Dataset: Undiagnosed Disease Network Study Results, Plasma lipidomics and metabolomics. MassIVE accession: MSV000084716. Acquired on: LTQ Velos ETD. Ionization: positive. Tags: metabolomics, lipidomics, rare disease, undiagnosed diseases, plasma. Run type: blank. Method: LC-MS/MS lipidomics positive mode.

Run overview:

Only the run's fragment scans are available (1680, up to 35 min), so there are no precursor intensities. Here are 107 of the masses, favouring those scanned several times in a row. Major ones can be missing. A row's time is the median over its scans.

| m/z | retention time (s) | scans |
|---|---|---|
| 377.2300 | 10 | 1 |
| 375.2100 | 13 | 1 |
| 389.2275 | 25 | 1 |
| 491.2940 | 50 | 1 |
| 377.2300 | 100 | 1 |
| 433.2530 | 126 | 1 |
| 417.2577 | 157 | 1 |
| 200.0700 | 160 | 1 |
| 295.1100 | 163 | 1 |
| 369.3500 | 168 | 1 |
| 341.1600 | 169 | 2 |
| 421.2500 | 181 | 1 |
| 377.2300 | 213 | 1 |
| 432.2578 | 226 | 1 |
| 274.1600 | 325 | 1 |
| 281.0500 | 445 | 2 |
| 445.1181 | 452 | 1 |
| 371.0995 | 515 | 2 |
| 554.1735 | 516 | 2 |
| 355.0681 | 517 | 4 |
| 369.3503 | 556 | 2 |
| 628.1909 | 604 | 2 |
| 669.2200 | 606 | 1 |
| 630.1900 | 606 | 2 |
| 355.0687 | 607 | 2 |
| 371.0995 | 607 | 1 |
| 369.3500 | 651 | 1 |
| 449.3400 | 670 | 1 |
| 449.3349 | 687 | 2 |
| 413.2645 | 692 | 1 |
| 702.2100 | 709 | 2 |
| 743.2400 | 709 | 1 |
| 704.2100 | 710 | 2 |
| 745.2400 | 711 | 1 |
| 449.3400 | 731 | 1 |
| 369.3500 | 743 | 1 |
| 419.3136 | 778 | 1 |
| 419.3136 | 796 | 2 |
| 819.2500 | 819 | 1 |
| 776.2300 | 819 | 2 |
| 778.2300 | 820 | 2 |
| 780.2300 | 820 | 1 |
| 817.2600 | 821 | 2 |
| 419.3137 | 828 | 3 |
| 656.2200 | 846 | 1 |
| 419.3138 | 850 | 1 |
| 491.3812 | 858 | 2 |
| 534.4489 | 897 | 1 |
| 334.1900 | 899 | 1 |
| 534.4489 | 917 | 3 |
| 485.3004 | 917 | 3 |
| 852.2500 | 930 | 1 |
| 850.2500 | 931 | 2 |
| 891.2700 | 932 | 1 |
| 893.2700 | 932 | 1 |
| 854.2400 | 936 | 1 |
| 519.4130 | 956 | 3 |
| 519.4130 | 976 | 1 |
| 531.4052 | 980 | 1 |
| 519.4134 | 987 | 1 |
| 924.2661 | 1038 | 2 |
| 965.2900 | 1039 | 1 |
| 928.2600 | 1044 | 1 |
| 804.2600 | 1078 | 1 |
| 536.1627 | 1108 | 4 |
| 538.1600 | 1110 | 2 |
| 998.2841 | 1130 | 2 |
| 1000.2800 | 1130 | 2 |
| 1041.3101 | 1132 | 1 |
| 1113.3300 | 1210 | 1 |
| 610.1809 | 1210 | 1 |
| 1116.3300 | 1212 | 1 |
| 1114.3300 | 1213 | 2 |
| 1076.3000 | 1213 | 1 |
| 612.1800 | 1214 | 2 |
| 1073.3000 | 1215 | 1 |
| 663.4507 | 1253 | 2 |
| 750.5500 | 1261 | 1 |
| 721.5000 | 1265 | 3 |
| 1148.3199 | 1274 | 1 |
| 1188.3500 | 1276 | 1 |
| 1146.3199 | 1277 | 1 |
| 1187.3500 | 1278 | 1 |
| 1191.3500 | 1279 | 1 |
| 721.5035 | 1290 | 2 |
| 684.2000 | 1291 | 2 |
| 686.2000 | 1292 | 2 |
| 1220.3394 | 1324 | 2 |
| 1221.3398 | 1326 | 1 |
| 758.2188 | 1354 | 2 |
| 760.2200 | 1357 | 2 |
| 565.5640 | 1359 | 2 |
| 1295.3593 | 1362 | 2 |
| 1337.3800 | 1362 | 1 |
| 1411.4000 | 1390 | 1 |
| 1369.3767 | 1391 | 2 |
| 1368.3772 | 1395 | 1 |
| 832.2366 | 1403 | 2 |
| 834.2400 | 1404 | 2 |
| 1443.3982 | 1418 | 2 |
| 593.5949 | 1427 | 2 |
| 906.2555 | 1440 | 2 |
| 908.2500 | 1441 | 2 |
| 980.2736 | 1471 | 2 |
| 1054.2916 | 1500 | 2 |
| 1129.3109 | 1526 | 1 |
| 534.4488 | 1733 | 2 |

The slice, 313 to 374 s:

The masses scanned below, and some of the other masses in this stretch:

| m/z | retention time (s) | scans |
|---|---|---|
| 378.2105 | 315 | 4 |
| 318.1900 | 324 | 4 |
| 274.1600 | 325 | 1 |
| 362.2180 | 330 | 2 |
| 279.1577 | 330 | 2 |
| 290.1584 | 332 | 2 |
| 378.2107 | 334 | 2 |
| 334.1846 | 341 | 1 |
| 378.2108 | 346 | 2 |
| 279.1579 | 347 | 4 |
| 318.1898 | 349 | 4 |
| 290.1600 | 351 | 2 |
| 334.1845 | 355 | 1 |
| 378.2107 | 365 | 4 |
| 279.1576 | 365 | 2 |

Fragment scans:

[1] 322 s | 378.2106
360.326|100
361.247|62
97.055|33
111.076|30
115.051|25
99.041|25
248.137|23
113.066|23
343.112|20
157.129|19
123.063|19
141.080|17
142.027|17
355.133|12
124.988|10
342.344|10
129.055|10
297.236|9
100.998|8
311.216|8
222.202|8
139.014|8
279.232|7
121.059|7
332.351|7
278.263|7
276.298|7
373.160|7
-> Tentative composition C17H32NO8+. This scan alone may not settle the call. Some main peaks are unassigned, so the spectrum may be mixed.

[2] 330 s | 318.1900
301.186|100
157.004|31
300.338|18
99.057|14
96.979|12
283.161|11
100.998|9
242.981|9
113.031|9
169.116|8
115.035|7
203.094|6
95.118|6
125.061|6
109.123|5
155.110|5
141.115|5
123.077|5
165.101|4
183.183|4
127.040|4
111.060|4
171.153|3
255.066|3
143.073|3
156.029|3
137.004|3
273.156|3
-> Ion formula C15H28NO6+; adduct and structure open. This scan alone may not settle the call.

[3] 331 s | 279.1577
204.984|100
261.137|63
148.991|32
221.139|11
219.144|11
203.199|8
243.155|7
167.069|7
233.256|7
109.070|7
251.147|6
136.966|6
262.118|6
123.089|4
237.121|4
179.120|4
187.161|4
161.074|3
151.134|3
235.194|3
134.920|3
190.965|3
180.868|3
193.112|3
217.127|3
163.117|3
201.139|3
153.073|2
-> Ion formula C16H23O4+; adduct and structure open. This scan alone may not settle the call. Some main peaks are unassigned, so the spectrum may be mixed.

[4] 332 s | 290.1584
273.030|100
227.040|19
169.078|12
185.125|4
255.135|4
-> Ion formula C13H24NO6+; adduct and structure open. This scan alone may not settle the call. Some main peaks are unassigned, so the spectrum may be mixed.

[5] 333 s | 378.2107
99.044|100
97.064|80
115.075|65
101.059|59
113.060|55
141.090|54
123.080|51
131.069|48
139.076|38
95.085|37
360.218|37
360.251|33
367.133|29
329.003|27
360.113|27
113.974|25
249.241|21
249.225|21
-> Tentative composition C17H32NO8+. This spectrum alone may not be enough to confirm it.
Assigned peaks:
141.090 C8H13O2+
139.076 C8H11O2+
131.069 C6H11O3+
123.080 C8H11O+
115.075 C6H11O2+
113.060 C6H9O2+
101.059 C5H9O2+
99.044 C5H7O2+
97.064 C6H9O+
95.085 C7H11+

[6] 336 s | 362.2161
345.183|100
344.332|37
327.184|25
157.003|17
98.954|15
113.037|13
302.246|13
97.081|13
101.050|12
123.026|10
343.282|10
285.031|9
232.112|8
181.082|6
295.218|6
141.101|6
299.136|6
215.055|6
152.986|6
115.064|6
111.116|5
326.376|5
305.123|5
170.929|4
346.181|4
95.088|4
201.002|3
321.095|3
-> Tentative composition C17H32NO7+. This scan alone may not settle the call. Some main peaks are unassigned, so the spectrum may be mixed.

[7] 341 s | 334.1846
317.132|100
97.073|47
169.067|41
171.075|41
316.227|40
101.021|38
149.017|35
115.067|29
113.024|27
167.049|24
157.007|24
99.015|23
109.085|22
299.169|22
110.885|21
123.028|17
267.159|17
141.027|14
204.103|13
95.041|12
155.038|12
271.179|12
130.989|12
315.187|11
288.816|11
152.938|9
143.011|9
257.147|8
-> Tentative composition C15H28NO7+. This scan alone may not settle the call. Some main peaks are unassigned, so the spectrum may be mixed.

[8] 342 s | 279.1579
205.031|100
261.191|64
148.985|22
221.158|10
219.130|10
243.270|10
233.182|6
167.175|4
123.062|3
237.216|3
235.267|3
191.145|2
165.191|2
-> Ion formula C16H23O4+; adduct and structure open. This scan alone may not settle the call. Some main peaks are unassigned, so the spectrum may be mixed.

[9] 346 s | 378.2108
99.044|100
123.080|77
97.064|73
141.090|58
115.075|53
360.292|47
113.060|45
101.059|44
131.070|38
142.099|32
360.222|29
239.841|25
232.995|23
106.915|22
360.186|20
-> Tentative composition C17H32NO8+. This spectrum alone may not be enough to confirm it.
Assigned peaks:
141.090 C8H13O2+
131.070 C6H11O3+
123.080 C8H11O+
115.075 C6H11O2+
113.060 C6H9O2+
101.059 C5H9O2+
99.044 C5H7O2+
97.064 C6H9O+

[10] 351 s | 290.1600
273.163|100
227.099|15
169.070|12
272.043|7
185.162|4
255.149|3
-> Ion formula C13H24NO6+; adduct and structure open. This scan alone may not settle the call. Some main peaks are unassigned, so the spectrum may be mixed.

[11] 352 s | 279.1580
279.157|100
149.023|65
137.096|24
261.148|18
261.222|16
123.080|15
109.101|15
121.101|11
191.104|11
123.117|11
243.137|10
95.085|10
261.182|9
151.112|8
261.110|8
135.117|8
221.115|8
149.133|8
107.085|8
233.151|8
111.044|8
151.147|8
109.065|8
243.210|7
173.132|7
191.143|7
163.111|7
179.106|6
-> C16H23O4+; most likely C16H22O4 as [M+H]+. No structure assigned. Likely class: Benzene and substituted derivatives.
Assigned peaks:
279.157 C16H23O4+ precursor
261.148 C16H21O3+
243.137 C16H19O2+
191.143 C13H19O+
179.106 C11H15O2+
173.132 C13H17+
163.111 C11H15O+
151.147 C11H19+
151.112 C10H15O+
149.133 C11H17+
149.023 C8H5O3+
137.096 C9H13O+
135.117 C10H15+
123.117 C9H15+
123.080 C8H11O+
121.101 C9H13+
111.044 C6H7O2+
109.101 C8H13+
109.065 C7H9O+
107.085 C8H11+
95.085 C7H11+

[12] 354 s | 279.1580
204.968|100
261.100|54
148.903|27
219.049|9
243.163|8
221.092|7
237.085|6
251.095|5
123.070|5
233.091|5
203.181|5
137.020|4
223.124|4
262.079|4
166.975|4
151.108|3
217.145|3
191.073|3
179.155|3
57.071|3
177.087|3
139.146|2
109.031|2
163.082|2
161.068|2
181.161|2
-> Ion formula C16H23O4+; adduct and structure open. This scan alone may not settle the call. Some main peaks are unassigned, so the spectrum may be mixed.

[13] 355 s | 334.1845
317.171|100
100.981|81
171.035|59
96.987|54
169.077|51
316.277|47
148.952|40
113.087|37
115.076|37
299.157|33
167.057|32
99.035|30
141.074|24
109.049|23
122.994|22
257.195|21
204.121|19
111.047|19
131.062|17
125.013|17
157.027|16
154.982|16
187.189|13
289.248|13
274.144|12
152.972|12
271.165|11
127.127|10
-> Tentative composition C15H28NO7+. This scan alone may not settle the call. Some main peaks are unassigned, so the spectrum may be mixed.

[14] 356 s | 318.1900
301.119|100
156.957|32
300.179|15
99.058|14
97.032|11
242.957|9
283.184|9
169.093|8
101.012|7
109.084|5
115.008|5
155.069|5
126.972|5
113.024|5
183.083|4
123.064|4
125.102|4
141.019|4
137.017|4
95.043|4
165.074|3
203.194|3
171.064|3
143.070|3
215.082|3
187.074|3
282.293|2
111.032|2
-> Ion formula C15H28NO6+; adduct and structure open. This scan alone may not settle the call. Some main peaks are unassigned, so the spectrum may be mixed.

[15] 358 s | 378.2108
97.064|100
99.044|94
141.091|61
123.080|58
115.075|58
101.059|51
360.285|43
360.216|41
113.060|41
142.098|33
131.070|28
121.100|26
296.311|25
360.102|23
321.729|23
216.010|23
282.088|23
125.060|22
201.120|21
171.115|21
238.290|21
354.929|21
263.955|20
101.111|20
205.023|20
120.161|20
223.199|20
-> Tentative composition C17H32NO8+. This spectrum alone may not be enough to confirm it.
Assigned peaks:
205.023 C6H7NO7+•
141.091 C8H13O2+
131.070 C6H11O3+
125.060 C7H9O2+
123.080 C8H11O+
121.100 C9H13+
115.075 C6H11O2+
113.060 C6H9O2+
101.059 C5H9O2+
99.044 C5H7O2+
97.064 C6H9O+

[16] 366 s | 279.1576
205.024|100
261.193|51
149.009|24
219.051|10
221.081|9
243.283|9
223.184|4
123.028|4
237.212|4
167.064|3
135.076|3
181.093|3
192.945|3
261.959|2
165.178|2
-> Ion formula C16H23O4+; adduct and structure open. This scan alone may not settle the call. Some main peaks are unassigned, so the spectrum may be mixed.

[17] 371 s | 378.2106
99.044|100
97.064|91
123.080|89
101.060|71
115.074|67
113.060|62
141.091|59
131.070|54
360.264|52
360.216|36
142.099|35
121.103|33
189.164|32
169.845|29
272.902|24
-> Tentative composition C17H32NO8+. This spectrum alone may not be enough to confirm it.
Assigned peaks:
189.164 C14H21+
141.091 C8H13O2+
131.070 C6H11O3+
123.080 C8H11O+
115.074 C6H11O2+
113.060 C6H9O2+
101.060 C5H9O2+
99.044 C5H7O2+
97.064 C6H9O+

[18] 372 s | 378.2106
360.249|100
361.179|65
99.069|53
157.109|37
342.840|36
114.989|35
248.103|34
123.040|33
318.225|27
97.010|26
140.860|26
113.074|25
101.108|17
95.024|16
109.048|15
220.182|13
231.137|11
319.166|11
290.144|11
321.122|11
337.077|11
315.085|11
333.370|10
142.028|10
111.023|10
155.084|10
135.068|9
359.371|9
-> Fragments with one fitting formula: 109.048 C3H9O4+, 101.108 C5H13N2+, 95.024 C4H3N2O+. No confident formula. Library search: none.

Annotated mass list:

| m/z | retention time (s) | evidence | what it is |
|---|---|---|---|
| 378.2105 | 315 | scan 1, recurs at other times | tentatively C17H32NO8+ (the spectrum may be mixed) (perhaps background, or a peak's tail) |
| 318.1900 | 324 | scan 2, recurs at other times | probably C15H28NO6+ (perhaps background, or a peak's tail) |
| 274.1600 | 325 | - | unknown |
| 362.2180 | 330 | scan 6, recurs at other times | tentatively C17H32NO7+ (the spectrum may be mixed) (perhaps background, or a peak's tail) |
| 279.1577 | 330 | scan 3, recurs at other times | probably C16H23O4+ (the spectrum may be mixed) (perhaps background, or a peak's tail) |
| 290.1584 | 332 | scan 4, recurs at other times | probably C13H24NO6+ (the spectrum may be mixed) (perhaps background, or a peak's tail) |
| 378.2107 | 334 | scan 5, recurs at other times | tentatively C17H32NO8+ (perhaps background, or a peak's tail) |
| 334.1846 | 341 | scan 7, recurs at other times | tentatively C15H28NO7+ (the spectrum may be mixed) (perhaps background, or a peak's tail) |
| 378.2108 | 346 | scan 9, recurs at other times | tentatively C17H32NO8+ (perhaps background, or a peak's tail) |
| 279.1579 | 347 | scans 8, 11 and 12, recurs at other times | probably C16H22O4 [M+H]+ (perhaps background, or a peak's tail) |
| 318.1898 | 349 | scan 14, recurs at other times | probably C15H28NO6+ (the spectrum may be mixed) (perhaps background, or a peak's tail) |
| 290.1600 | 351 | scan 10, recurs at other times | probably C13H24NO6+ (the spectrum may be mixed) (perhaps background, or a peak's tail) |
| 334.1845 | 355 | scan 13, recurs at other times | tentatively C15H28NO7+ (the spectrum may be mixed) (perhaps background, or a peak's tail) |
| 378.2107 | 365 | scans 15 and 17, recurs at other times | tentatively C17H32NO8+ (perhaps background, or a peak's tail) |
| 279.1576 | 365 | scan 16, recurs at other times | probably C16H23O4+ (the spectrum may be mixed) (perhaps background, or a peak's tail) |